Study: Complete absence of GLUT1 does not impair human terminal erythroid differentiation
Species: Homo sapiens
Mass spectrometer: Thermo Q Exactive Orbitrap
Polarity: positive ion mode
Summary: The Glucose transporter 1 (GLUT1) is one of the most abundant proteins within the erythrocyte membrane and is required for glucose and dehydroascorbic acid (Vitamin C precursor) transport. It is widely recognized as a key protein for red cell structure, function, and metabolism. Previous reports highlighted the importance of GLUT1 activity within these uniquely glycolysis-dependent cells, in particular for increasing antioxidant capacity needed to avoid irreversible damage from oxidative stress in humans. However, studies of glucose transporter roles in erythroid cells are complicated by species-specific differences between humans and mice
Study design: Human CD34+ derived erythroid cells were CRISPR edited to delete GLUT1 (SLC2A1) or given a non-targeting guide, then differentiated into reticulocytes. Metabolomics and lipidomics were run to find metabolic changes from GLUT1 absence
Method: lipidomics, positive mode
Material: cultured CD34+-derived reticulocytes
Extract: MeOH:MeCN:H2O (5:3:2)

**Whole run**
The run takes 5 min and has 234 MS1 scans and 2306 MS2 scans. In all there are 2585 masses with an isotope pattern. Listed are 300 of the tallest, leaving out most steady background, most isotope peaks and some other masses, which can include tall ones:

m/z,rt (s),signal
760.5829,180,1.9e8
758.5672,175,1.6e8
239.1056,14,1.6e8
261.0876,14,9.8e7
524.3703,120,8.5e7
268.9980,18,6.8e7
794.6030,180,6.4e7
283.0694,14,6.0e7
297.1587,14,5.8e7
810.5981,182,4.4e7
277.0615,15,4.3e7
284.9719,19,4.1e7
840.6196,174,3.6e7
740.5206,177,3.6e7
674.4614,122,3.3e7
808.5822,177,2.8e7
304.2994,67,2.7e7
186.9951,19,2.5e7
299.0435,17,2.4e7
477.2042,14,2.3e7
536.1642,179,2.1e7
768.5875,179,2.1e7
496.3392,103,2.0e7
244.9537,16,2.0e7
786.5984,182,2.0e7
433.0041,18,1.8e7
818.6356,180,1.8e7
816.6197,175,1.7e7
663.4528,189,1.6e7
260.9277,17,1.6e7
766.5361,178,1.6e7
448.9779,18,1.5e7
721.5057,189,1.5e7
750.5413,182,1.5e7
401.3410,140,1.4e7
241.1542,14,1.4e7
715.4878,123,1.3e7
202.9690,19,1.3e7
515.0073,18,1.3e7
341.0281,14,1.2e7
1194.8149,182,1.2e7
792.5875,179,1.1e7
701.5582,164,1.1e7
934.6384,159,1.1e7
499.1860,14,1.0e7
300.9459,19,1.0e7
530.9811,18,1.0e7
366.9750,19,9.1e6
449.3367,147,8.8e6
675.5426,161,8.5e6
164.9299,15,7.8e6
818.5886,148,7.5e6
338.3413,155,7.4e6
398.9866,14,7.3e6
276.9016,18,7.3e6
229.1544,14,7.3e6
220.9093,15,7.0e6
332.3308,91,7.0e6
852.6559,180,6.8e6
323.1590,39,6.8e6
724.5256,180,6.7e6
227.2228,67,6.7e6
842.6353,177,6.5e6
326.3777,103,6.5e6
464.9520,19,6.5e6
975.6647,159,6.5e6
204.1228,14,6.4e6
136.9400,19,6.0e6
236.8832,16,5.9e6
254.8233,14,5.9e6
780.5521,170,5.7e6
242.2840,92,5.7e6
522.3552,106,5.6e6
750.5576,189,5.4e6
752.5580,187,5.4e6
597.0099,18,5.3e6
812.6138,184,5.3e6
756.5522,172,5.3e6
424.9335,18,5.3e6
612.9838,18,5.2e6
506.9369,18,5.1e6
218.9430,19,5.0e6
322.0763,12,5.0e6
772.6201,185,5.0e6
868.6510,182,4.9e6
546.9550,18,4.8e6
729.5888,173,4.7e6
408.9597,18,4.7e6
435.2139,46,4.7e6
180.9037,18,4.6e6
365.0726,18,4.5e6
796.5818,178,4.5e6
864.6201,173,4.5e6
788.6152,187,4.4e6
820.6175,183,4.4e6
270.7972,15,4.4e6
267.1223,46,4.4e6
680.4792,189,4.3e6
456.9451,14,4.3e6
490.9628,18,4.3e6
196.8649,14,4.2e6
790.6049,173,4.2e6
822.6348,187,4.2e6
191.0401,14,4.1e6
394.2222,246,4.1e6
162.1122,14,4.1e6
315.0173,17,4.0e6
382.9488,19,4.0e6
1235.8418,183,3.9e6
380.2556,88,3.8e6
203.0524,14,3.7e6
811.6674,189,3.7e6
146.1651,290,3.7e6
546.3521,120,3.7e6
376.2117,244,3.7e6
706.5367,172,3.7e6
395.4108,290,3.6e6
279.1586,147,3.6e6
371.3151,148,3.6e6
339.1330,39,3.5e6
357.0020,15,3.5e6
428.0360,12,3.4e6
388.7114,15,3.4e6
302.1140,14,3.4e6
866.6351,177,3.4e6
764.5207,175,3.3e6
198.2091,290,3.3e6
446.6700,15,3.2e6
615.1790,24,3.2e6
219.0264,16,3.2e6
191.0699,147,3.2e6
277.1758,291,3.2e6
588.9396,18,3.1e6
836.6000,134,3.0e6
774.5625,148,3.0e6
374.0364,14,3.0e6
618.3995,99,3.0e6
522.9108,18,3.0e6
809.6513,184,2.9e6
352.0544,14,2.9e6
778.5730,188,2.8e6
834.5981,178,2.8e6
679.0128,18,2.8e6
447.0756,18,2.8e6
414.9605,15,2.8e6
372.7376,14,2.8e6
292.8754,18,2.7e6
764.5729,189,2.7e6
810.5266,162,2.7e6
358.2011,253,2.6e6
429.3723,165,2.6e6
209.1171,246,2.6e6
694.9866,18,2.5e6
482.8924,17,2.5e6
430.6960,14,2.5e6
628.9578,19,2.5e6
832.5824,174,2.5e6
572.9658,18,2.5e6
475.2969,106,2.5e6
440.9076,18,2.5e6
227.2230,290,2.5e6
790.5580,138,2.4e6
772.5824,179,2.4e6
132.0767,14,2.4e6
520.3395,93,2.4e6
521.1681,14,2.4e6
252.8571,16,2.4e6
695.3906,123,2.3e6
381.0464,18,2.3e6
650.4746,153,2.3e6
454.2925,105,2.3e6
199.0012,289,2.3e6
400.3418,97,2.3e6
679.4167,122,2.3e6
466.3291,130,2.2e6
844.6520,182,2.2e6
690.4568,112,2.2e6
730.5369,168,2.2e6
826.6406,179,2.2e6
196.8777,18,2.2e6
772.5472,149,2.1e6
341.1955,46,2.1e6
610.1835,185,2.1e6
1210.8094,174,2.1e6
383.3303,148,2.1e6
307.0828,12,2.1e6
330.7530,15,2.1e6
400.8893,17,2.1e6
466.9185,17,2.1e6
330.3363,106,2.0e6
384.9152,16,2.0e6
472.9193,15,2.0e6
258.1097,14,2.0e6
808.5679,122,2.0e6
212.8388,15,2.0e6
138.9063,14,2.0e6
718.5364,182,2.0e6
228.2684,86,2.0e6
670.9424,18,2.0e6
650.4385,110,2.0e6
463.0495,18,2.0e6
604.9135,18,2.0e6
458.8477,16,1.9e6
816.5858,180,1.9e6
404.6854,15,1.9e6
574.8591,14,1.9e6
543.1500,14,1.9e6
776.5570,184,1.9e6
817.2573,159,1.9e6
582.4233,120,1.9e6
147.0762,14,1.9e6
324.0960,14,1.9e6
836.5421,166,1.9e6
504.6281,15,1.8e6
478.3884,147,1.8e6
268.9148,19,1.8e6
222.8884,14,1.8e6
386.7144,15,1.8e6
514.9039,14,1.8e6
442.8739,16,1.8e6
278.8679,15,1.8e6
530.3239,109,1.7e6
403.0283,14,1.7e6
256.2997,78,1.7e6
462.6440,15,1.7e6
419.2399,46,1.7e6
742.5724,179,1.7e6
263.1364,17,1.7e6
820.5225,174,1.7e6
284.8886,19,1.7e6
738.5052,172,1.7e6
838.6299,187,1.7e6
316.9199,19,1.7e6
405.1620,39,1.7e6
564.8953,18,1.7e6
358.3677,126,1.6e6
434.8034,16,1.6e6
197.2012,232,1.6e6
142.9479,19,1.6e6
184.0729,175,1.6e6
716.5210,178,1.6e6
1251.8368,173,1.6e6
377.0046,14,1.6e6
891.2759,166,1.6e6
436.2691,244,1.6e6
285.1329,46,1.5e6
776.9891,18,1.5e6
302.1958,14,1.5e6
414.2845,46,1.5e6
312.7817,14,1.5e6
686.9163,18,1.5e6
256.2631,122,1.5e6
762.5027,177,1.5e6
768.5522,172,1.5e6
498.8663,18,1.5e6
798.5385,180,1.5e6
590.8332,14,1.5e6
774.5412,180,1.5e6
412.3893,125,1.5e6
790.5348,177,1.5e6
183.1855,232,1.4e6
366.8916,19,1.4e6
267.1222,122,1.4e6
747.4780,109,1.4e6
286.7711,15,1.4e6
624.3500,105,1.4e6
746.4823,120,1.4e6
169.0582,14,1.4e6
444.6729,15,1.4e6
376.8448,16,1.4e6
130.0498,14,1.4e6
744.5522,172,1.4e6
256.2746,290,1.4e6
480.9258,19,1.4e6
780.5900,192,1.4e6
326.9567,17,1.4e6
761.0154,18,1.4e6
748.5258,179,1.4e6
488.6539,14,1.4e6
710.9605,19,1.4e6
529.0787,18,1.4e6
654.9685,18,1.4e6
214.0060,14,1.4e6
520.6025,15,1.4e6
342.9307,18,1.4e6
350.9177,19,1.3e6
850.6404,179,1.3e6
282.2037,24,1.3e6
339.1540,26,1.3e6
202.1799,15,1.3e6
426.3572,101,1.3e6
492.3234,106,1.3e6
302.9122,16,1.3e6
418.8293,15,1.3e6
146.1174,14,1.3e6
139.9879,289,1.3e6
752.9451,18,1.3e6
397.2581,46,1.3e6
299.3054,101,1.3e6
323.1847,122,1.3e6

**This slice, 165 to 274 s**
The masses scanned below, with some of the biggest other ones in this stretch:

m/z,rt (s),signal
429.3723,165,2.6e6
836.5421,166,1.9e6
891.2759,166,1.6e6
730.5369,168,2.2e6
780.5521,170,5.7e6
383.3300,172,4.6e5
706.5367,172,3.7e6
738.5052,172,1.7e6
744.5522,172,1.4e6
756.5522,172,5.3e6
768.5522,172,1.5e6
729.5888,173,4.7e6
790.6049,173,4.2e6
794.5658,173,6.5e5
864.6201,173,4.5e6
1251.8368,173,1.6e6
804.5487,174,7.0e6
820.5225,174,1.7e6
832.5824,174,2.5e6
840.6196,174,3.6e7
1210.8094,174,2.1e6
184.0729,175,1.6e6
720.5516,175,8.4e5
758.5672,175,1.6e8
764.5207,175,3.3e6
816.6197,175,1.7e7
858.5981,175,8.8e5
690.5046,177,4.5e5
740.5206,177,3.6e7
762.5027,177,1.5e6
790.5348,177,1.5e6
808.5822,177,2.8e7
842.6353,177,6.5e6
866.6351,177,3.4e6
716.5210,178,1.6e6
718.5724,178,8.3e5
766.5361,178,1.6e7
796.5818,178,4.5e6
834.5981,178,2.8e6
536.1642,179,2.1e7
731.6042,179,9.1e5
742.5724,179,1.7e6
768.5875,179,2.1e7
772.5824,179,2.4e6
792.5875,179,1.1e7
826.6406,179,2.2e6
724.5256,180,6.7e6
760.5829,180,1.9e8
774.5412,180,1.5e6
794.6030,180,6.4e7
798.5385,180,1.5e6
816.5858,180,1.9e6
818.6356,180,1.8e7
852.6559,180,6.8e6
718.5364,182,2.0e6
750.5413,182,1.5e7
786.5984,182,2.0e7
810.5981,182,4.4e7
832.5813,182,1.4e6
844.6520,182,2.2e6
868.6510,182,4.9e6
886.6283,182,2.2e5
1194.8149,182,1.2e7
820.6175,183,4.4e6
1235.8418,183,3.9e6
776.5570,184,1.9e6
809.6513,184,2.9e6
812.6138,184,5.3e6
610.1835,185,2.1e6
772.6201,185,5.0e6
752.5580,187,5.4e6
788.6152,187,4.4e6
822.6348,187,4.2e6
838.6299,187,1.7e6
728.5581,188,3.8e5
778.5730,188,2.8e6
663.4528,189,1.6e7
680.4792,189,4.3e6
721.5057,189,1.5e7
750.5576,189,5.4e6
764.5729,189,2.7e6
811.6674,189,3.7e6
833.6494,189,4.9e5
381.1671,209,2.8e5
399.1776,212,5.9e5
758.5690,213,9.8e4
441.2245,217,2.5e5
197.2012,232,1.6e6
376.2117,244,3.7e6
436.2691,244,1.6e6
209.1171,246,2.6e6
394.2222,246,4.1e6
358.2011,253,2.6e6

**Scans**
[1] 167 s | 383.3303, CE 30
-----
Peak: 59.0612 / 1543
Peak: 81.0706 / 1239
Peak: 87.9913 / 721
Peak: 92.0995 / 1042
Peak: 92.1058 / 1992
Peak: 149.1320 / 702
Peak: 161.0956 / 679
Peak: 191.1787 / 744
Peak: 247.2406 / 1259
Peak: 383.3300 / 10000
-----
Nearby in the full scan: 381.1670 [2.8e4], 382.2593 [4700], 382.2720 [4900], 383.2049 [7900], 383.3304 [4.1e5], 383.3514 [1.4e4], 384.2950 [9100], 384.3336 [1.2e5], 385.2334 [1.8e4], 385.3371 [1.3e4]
Tentative composition C27H43O+. This scan alone may not settle the call.

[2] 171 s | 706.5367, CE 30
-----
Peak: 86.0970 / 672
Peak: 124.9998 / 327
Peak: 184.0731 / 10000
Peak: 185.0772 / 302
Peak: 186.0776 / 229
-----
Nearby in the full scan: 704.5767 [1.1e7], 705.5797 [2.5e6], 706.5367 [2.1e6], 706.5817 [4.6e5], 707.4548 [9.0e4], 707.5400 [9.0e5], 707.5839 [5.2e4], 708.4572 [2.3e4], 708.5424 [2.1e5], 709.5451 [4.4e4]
phosphatidylcholine; PC 30:0; C38H76NO8P; [M+H]+.
Fragment ions: 184.0731 = C5H15NO4P+; 86.0970 = C5H12N+

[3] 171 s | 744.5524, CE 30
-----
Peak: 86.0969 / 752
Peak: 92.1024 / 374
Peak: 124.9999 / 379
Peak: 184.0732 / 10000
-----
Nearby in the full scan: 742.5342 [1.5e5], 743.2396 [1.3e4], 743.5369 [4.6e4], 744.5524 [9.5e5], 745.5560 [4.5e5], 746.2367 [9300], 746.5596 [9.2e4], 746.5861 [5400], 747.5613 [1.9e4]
The ion is C41H79NO8P+. Confidence 1.00. Likely class: Glycerophospholipids.
Fragment ions: 184.0732 = C5H15NO4P+; 86.0969 = C5H12N+

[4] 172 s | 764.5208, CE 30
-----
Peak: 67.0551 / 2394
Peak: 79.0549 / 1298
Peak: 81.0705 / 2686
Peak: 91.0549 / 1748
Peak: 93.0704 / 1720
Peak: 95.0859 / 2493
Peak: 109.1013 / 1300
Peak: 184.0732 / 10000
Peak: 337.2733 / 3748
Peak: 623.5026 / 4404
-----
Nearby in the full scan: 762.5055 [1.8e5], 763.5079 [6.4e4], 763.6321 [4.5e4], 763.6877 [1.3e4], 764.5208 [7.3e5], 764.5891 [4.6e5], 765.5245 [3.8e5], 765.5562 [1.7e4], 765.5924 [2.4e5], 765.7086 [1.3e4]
The ion is C43H75NO8P+. Confidence 1.00. Likely class: Glycerophospholipids.
Fragment ions: 337.2733 = C21H37O3+; 184.0732 = C5H15NO4P+; 109.1013 = C8H13+; 95.0859 = C7H11+; 93.0704 = C7H9+; 91.0549 = C7H7+; 81.0705 = C6H9+; 79.0549 = C6H7+; 67.0551 = C5H7+

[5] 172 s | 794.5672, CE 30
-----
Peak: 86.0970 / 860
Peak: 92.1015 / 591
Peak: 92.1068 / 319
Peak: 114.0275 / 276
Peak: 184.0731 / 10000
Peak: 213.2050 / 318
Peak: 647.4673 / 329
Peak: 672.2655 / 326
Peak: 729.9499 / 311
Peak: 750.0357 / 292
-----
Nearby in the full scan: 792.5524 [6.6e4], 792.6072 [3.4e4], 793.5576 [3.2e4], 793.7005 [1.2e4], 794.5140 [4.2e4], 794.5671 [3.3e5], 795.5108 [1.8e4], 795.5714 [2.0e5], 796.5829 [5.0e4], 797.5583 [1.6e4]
Tentative composition C45H81NO8P+. Confidence 0.82. Likely class: Glycerophospholipids.
Fragment ions: 184.0731 = C5H15NO4P+; 86.0970 = C5H12N+

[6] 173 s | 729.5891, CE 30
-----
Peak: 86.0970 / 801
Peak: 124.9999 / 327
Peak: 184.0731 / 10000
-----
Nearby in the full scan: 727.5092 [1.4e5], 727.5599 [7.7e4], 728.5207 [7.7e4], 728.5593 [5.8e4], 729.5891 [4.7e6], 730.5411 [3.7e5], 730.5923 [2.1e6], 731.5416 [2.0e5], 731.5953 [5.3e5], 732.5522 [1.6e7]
SM 36:2;O2, C41H81N2O6P, [M+H]+; sphingomyelin by its class-specific fragments. Only the total of carbons and double bonds is known.
Fragment ions: 184.0731 = C5H15NO4P+; 86.0970 = C5H12N+

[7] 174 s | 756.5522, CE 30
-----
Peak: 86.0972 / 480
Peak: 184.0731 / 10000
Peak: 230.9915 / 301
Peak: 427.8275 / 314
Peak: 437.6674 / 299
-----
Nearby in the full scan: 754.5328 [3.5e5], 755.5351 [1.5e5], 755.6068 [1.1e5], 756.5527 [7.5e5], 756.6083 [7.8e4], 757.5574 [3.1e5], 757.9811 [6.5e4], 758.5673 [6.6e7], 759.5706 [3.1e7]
Level 3: PC 34:3 | C42H78NO8P | [M+H]+.
Fragment ions: 184.0731 = C5H15NO4P+; 86.0972 = C5H12N+

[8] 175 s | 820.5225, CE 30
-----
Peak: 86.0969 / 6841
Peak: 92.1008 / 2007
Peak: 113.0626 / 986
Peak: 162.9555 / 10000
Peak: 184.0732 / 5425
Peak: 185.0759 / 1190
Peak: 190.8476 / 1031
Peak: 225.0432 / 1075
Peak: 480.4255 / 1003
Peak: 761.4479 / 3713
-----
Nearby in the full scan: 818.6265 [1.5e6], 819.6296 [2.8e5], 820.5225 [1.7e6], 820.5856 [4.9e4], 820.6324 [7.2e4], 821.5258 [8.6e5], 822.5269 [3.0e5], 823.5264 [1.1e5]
The ion is C42H81KNNaO8P+. This ion alone may not settle the call. Confidence 0.93.
Fragment ions: 86.0969 = C5H12N+

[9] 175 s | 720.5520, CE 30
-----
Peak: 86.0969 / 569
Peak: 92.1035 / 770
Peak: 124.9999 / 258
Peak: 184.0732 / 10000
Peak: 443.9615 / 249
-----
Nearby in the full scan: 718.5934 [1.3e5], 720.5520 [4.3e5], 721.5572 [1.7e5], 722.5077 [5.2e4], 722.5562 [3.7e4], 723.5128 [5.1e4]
PC 31:0, C39H78NO8P, [M+H]+; phosphatidylcholine by its class-specific fragments.
Fragment ions: 184.0732 = C5H15NO4P+; 86.0969 = C5H12N+

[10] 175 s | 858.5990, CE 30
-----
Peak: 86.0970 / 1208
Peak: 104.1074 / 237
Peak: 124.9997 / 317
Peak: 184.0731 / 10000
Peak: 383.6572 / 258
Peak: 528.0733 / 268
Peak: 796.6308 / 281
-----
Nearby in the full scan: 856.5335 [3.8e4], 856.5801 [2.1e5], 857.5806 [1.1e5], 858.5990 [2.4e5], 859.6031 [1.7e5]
Fragments are those of a phosphatidylcholine. Mass fits PC 42:8, C50H84NO8P, as [M+H]+.
Fragment ions: 184.0731 = C5H15NO4P+; 86.0970 = C5H12N+

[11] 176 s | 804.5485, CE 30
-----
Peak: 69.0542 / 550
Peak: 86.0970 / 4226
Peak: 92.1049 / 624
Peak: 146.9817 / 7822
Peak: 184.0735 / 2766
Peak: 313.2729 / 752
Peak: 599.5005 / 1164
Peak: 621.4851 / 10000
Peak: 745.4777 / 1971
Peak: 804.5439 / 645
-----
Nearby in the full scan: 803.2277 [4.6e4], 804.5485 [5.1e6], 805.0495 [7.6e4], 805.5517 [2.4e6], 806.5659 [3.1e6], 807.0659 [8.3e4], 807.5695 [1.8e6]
Likely formula C44H80NO8P ([M+Na]+, ion C44H80NNaO8P+). Confidence 0.91. Likely class: Glycerophospholipids.
Fragment ions: 745.4777 = C41H71NaO8P+ loss of C3H9N; 599.5005 = C37H68NaO4+; 146.9817 = C2H5NaO4P+; 86.0970 = C5H12N+

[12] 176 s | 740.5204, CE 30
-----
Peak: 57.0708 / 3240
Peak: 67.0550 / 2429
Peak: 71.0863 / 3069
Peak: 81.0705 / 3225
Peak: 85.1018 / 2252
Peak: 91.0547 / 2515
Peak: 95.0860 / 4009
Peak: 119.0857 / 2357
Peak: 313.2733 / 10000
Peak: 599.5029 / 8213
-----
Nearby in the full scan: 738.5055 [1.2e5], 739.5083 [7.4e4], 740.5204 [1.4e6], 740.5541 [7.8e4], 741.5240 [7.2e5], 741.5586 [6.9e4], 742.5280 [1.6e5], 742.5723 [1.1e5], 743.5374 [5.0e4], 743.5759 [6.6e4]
Fragments are those of a phosphatidylethanolamine. Mass fits PE 36:4, C41H74NO8P, as [M+H]+.
Fragment ions: 599.5029 = C39H67O4+ loss of C2H8NO4P; 313.2733 = C19H37O3+; 119.0857 = C9H11+; 95.0860 = C7H11+; 91.0547 = C7H7+; 85.1018 = C6H13+; 81.0705 = C6H9+; 71.0863 = C5H11+; 67.0550 = C5H7+; 57.0708 = C4H9+

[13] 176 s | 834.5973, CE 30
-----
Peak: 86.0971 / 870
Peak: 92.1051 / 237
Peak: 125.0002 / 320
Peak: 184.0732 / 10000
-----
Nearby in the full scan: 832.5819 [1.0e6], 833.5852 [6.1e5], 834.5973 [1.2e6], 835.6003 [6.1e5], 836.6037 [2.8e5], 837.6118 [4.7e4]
Lipid: PC 40:6 (C48H84NO8P, [M+H]+).
Fragment ions: 184.0732 = C5H15NO4P+; 86.0971 = C5H12N+

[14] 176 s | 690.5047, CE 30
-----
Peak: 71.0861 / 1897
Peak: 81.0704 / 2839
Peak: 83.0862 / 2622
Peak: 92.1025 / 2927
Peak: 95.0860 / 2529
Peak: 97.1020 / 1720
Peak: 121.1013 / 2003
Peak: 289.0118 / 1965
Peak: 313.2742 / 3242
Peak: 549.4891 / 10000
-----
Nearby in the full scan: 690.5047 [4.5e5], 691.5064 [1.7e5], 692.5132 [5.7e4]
phosphatidylethanolamine; PE 32:1; C37H72NO8P; [M+H]+.
Fragment ions: 549.4891 = C35H65O4+ loss of C2H8NO4P; 313.2742 = C19H37O3+; 121.1013 = C9H13+; 97.1020 = C7H13+; 95.0860 = C7H11+; 83.0862 = C6H11+; 81.0704 = C6H9+; 71.0861 = C5H11+

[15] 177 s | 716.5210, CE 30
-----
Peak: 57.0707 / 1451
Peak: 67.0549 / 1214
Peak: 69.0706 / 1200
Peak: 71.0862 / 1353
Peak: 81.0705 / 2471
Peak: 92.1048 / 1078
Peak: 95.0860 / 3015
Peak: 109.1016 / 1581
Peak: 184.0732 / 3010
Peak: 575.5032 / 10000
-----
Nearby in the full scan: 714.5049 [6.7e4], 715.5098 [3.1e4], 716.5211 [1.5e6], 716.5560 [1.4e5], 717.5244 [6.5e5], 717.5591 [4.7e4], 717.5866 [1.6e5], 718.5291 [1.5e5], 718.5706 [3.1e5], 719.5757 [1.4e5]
The ion is C39H75NO8P+. Confidence 1.00.
Fragment ions: 575.5032 = C37H67O4+ loss of C2H8NO4P; 184.0732 = C5H15NO4P+; 109.1016 = C8H13+; 95.0860 = C7H11+; 81.0705 = C6H9+; 71.0862 = C5H11+; 69.0706 = C5H9+; 67.0549 = C5H7+; 57.0707 = C4H9+

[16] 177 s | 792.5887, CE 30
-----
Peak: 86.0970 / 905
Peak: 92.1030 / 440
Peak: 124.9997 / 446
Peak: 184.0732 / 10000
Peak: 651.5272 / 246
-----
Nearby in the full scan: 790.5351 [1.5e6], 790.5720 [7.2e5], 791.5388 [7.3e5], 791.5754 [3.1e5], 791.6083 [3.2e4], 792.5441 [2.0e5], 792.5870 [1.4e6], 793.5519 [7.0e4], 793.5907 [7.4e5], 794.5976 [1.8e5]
ether phosphatidylcholine; PC O-38:6; C46H82NO7P; [M+H]+.
Fragment ions: 184.0732 = C5H15NO4P+; 124.9997 = C2H6O4P+; 86.0970 = C5H12N+

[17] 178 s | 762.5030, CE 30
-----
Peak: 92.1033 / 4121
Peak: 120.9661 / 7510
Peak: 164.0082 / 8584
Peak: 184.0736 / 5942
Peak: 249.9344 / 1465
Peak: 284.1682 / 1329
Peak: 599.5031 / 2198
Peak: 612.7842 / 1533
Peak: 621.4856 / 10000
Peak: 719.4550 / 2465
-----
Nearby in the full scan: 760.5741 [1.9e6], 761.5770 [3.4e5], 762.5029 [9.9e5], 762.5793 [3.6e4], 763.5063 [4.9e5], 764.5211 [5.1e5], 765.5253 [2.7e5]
Comes out with scan 12, and the two masses fit one molecule, C41H74NO8P, as [M+H]+ there and [M+Na]+ here. The ion is then C41H74NNaO8P+.
Fragment ions: 719.4550 = C38H67NNaO8P+•; 621.4856 = C39H66NaO4+ loss of C2H8NO4P; 164.0082 = C2H8NNaO4P+

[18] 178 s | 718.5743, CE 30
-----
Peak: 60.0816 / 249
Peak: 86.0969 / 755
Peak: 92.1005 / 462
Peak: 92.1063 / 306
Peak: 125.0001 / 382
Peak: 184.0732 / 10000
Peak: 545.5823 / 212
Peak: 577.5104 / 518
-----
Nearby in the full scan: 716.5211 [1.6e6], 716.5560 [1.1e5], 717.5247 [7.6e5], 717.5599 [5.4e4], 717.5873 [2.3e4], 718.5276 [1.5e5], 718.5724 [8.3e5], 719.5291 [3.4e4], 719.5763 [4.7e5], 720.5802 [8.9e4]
[M+H]+ of PC O-32:1, C40H80NO7P (rule-based lipid annotation). Sum composition; the individual chains are not resolved.
Fragment ions: 184.0732 = C5H15NO4P+; 86.0969 = C5H12N+

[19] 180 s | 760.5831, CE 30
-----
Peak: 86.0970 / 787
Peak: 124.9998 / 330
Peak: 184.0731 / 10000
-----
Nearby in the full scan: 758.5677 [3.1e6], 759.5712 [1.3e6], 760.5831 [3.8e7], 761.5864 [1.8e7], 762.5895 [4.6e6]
Likely formula C42H82NO8P ([M+H]+, ion C42H83NO8P+). Confidence 0.94.
Fragment ions: 184.0731 = C5H15NO4P+; 86.0970 = C5H12N+

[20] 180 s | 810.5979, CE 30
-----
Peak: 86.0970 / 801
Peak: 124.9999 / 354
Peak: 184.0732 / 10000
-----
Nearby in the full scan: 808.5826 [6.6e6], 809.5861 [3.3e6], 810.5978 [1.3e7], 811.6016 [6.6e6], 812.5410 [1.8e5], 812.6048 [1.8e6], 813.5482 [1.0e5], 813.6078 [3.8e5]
Likely formula C46H84NO8P ([M+H]+, ion C46H85NO8P+). Confidence 0.93. Likely class: Glycerophospholipids.
Fragment ions: 184.0732 = C5H15NO4P+; 86.0970 = C5H12N+

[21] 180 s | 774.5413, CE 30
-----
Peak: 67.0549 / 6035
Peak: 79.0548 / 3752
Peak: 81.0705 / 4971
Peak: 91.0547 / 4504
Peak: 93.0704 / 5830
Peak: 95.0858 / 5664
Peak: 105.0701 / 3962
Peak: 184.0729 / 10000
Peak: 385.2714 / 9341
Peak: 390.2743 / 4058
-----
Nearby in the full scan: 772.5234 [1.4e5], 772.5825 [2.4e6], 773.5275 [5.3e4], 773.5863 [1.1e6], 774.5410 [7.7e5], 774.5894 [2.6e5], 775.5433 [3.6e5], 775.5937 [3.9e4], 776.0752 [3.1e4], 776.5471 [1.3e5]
The ion is C45H77NO7P+. Confidence 0.94. Likely class: Glycerophospholipids.
Fragment ions: 385.2714 = C18H42O6P+; 184.0729 = C5H15NO4P+; 105.0701 = C8H9+; 95.0858 = C7H11+; 93.0704 = C7H9+; 91.0547 = C7H7+; 81.0705 = C6H9+; 79.0548 = C6H7+; 67.0549 = C5H7+

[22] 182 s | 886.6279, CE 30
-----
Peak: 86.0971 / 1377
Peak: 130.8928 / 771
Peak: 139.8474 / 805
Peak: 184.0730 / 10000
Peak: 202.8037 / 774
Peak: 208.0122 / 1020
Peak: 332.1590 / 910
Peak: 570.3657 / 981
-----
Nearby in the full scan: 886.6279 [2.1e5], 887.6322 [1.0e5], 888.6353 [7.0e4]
phosphatidylcholine; PC 44:8; C52H88NO8P; [M+H]+. Only the total of carbons and double bonds is known.
Fragment ions: 184.0730 = C5H15NO4P+; 86.0971 = C5H12N+

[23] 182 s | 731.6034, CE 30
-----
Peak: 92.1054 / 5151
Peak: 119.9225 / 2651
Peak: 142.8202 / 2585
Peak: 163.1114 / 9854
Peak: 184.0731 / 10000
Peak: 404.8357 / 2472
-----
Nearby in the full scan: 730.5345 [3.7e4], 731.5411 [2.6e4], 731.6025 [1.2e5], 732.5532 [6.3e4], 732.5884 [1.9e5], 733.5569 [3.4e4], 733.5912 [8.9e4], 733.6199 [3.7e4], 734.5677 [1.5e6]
Level 3: SM 36:1;O2 | C41H83N2O6P | [M+H]+. Only the total of carbons and double bonds is known.
Fragment ions: 184.0731 = C5H15NO4P+; 163.1114 = C11H15O+

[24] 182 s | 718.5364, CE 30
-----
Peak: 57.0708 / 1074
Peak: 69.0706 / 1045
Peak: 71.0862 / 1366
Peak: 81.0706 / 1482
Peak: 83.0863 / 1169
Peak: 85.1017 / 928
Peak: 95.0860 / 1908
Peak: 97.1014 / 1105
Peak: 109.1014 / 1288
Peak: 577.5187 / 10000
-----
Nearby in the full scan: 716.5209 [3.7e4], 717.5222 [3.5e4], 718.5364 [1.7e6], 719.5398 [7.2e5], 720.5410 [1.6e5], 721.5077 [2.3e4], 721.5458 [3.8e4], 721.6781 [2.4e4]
phosphatidylethanolamine; PE 34:1; C39H76NO8P; [M+H]+.
Fragment ions: 577.5187 = C37H69O4+ loss of C2H8NO4P; 109.1014 = C8H13+; 97.1014 = C7H13+; 95.0860 = C7H11+; 85.1017 = C6H13+; 83.0863 = C6H11+; 81.0706 = C6H9+; 71.0862 = C5H11+; 69.0706 = C5H9+; 57.0708 = C4H9+

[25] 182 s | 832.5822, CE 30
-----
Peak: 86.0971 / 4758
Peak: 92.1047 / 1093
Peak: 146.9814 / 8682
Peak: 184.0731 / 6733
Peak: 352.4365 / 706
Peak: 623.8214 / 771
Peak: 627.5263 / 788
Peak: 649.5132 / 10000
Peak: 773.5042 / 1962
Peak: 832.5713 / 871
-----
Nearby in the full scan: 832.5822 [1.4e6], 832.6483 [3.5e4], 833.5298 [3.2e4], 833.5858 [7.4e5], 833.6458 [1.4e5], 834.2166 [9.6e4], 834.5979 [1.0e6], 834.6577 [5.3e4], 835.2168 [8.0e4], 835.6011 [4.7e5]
Comes out with scan 20, and the two masses fit one molecule, C46H84NO8P, as [M+H]+ there and [M+Na]+ here. The ion is then C46H84NNaO8P+.
Fragment ions: 146.9814 = C2H5NaO4P+; 86.0971 = C5H12N+

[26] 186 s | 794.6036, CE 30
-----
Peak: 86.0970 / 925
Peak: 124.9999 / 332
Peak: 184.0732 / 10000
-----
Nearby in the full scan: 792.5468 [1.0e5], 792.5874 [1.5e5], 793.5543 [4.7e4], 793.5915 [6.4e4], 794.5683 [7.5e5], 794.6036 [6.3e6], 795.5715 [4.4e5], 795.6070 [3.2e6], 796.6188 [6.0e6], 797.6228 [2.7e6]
[M+H]+ of PC O-38:5, C46H84NO7P (rule-based lipid annotation). Only the total of carbons and double bonds is known.
Fragment ions: 184.0732 = C5H15NO4P+; 86.0970 = C5H12N+

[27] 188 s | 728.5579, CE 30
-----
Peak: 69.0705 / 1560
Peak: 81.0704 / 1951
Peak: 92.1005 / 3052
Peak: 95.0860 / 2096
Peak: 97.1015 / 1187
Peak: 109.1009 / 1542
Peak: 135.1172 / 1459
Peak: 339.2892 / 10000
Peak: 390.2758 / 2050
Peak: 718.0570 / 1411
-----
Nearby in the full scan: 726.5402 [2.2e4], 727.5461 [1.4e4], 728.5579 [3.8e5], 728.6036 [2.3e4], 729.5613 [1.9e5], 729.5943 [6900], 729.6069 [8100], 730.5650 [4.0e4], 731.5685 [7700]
The ion is C41H79NO7P+. Confidence 1.00. Likely class: Glycerophospholipids.
Fragment ions: 339.2892 = C21H39O3+; 135.1172 = C10H15+; 109.1009 = C8H13+; 97.1015 = C7H13+; 95.0860 = C7H11+; 81.0704 = C6H9+; 69.0705 = C5H9+

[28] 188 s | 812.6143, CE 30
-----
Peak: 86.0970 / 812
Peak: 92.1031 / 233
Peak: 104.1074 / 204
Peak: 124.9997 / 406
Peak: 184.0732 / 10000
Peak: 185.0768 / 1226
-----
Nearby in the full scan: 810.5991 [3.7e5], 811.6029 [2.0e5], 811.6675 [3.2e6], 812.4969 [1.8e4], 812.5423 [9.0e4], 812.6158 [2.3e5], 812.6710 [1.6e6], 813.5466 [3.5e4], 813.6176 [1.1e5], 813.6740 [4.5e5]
[M+H]+ of PC 38:3, C46H86NO8P. Confidence 0.96.
Fragment ions: 184.0732 = C5H15NO4P+; 124.9997 = C2H6O4P+; 86.0970 = C5H12N+

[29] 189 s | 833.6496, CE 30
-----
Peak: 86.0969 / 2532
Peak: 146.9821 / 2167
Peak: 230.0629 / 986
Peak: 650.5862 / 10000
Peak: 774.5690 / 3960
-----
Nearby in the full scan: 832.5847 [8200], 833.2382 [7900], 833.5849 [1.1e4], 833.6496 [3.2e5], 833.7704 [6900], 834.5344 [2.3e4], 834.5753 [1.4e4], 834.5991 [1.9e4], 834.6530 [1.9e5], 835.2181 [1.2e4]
Likely formula C47H91N2O6P ([M+Na]+, ion C47H91N2NaO6P+). Confidence 0.99. Likely class: Sphingolipids.
Fragment ions: 146.9821 = C2H5NaO4P+; 86.0969 = C5H12N+

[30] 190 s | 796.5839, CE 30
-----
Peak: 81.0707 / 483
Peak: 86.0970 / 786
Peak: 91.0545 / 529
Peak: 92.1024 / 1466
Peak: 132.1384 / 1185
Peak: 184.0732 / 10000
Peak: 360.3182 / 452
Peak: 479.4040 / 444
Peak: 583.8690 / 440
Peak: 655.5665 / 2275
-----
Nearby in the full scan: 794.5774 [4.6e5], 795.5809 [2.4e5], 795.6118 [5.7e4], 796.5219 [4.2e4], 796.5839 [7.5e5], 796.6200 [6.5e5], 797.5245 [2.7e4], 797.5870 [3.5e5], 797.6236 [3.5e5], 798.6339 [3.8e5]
The ion is C45H83NO8P+. Confidence 1.00. Likely class: Glycerophospholipids.
Fragment ions: 655.5665 = C43H75O4+ loss of C2H8NO4P; 184.0732 = C5H15NO4P+; 132.1384 = C7H18NO+; 91.0545 = C7H7+; 86.0970 = C5H12N+; 81.0707 = C6H9+

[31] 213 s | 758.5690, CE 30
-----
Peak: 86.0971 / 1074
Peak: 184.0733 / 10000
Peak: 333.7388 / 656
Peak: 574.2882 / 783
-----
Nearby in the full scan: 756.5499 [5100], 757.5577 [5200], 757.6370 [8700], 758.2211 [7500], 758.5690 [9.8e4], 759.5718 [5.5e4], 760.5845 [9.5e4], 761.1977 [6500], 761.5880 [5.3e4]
[M+H]+ of PC 34:2, C42H80NO8P. Confidence 0.92.
Fragment ions: 184.0733 = C5H15NO4P+; 86.0971 = C5H12N+

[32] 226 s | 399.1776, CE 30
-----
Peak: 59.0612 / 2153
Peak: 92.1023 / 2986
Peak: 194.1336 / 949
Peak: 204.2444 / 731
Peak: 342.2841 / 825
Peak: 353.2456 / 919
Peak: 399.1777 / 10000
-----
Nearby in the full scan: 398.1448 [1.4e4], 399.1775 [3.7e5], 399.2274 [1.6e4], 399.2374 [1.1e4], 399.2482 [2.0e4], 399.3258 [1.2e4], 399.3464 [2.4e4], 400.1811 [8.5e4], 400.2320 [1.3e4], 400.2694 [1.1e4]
The ion is C21H28NaO6+. This ion alone may not settle the call.

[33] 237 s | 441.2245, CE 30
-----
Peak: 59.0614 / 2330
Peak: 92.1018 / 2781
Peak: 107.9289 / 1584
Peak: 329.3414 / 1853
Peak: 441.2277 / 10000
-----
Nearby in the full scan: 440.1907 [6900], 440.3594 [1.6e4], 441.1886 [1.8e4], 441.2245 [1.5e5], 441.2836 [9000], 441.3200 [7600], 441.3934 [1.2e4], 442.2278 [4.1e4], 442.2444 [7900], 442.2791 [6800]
The ion is C24H34NaO6+. This ion alone may not settle the call.

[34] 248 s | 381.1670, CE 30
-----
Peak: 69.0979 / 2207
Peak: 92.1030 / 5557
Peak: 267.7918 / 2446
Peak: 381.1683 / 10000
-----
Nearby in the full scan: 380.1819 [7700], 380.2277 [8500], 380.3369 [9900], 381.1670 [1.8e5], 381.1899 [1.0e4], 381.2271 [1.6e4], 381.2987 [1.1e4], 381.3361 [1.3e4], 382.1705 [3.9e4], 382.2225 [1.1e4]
The ion is C21H26NaO5+. This ion alone may not settle the call. Some main peaks are unassigned, so the spectrum may be mixed.

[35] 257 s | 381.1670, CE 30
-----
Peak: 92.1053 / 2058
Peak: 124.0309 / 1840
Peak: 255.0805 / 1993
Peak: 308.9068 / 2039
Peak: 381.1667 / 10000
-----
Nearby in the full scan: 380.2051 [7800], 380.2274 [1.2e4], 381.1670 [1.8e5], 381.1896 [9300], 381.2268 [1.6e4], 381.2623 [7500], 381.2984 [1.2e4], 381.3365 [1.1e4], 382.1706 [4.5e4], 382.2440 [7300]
Tentative composition C21H26NaO5+.

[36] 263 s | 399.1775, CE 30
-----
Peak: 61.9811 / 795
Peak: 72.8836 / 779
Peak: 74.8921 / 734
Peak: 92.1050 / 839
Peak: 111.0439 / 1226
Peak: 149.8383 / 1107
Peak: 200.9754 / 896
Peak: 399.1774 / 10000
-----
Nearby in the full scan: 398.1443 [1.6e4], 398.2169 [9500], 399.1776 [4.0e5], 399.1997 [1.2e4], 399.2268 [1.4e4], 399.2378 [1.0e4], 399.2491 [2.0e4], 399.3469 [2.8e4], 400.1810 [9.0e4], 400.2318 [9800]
The ion is C21H28NaO6+. This ion alone may not settle the call.

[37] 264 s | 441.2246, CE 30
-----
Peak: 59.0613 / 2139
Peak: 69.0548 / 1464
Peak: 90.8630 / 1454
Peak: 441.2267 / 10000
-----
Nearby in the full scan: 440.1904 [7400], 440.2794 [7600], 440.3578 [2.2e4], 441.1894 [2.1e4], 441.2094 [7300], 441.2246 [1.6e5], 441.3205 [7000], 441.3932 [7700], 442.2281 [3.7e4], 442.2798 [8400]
The ion is C24H34NaO6+. This ion alone may not settle the call.

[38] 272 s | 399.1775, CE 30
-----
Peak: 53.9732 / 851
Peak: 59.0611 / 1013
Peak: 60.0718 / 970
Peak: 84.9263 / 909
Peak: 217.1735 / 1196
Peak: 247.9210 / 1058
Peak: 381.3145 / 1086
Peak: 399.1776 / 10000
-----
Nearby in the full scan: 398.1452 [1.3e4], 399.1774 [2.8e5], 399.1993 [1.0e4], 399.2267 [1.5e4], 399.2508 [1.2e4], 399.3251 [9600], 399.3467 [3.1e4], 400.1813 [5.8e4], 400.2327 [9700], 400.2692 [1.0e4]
Tentative composition C21H28NaO6+. This ion alone may not settle the call.

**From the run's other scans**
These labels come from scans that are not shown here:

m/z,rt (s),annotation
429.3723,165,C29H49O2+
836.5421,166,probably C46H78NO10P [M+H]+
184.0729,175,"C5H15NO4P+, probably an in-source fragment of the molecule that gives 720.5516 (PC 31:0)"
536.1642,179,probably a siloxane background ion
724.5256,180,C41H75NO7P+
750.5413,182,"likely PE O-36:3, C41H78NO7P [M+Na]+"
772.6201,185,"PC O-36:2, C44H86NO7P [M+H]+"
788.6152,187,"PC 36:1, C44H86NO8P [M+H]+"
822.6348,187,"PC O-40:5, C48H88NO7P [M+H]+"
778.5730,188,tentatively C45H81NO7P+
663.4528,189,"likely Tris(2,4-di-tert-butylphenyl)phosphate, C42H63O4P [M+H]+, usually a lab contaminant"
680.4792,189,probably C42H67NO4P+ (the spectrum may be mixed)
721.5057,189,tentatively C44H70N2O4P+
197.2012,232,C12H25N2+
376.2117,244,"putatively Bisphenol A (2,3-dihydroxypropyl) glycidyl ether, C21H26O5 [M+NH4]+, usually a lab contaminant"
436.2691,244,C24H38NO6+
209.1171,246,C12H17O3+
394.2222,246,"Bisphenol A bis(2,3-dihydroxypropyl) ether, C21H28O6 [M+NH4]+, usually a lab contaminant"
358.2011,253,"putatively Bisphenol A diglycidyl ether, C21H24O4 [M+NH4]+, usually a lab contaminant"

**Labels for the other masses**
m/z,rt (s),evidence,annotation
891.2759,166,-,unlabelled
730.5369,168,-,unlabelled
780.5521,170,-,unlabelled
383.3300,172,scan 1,tentatively C27H43O+
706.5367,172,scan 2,"PC 30:0, C38H76NO8P [M+H]+"
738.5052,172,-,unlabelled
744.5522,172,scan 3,C41H79NO8P+
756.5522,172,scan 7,"PC 34:3, C42H78NO8P [M+H]+"
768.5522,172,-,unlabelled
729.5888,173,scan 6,"SM 36:2;O2, C41H81N2O6P [M+H]+"
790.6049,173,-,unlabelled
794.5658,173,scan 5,tentatively C45H81NO8P+
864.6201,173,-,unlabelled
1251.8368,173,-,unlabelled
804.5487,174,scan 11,probably C44H80NO8P [M+Na]+
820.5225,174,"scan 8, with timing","probably C42H81KNNaO8P+, though it may just be [M+K]+ of the molecule that gives 804.5487 (C44H80NO8P)"
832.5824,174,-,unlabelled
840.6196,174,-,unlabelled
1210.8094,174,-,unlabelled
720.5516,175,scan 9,"PC 31:0, C39H78NO8P [M+H]+"
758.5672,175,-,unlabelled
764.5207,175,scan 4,C43H75NO8P+
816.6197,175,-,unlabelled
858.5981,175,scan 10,"PC 42:8, C50H84NO8P [M+H]+"
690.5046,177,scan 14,"PE 32:1, C37H72NO8P [M+H]+"
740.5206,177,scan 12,"PE 36:4, C41H74NO8P [M+H]+"
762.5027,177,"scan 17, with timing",probably [M+Na]+ of the molecule that gives 740.5206 (PE 36:4)
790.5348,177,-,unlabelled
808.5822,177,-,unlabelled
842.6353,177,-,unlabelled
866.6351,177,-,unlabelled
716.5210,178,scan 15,C39H75NO8P+
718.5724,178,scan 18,"PC O-32:1, C40H80NO7P [M+H]+"
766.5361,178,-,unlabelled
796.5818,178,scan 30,C45H83NO8P+
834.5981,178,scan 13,"PC 40:6, C48H84NO8P [M+H]+"
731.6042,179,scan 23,"SM 36:1;O2, C41H83N2O6P [M+H]+"
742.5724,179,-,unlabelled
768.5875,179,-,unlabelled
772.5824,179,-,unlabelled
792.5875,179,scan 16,"PC O-38:6, C46H82NO7P [M+H]+"
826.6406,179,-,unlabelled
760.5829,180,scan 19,probably C42H82NO8P [M+H]+
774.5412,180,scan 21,C45H77NO7P+
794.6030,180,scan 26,"PC O-38:5, C46H84NO7P [M+H]+"
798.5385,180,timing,probably [M+K]+ of the molecule that gives 760.5829 (C42H82NO8P)
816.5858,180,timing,probably [M+Na]+ of the molecule that gives 794.6030 (PC O-38:5)
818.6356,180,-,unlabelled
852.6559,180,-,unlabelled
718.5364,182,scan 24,"PE 34:1, C39H76NO8P [M+H]+"
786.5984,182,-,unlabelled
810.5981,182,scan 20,probably C46H84NO8P [M+H]+
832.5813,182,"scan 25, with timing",probably [M+Na]+ of the molecule that gives 810.5981 (C46H84NO8P)
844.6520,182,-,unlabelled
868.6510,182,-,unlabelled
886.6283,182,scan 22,"PC 44:8, C52H88NO8P [M+H]+"
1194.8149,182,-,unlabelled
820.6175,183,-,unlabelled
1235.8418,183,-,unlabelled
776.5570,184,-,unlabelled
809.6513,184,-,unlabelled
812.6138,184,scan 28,"PC 38:3, C46H86NO8P [M+H]+"
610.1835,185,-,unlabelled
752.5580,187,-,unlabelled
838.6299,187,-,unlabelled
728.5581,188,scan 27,C41H79NO7P+
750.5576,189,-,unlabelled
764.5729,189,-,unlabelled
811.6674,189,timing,probably [M+H]+ of the molecule that gives 833.6494 (C47H91N2O6P)
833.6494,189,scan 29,probably C47H91N2O6P [M+Na]+
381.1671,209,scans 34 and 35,probably C21H26NaO5+ (the spectrum may be mixed)
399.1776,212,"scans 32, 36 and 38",probably C21H28NaO6+
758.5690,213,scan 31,"PC 34:2, C42H80NO8P [M+H]+"
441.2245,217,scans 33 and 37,probably C24H34NaO6+

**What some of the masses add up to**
- At 175 s, 2 masses probably come from one molecule, PC 31:0 (C39H78NO8P): 720.5516 [M+H]+ and 184.0729 fragment.
- At 177 s, 2 masses probably come from one molecule, PE 36:4 (C41H74NO8P): 740.5206 [M+H]+ and 762.5027 [M+Na]+.
- At 180 s, 2 masses probably come from one molecule, PC O-38:5 (C46H84NO7P): 794.6030 [M+H]+ and 816.5858 [M+Na]+.
- At 180 s, 2 masses probably come from one molecule, C42H82NO8P: 760.5829 [M+H]+ and 798.5385 [M+K]+.
- At 182 s, 2 masses probably come from one molecule, C46H84NO8P: 810.5981 [M+H]+ and 832.5813 [M+Na]+.
- At 189 s, 2 masses probably come from one molecule, C47H91N2O6P: 833.6494 [M+Na]+ and 811.6674 [M+H]+.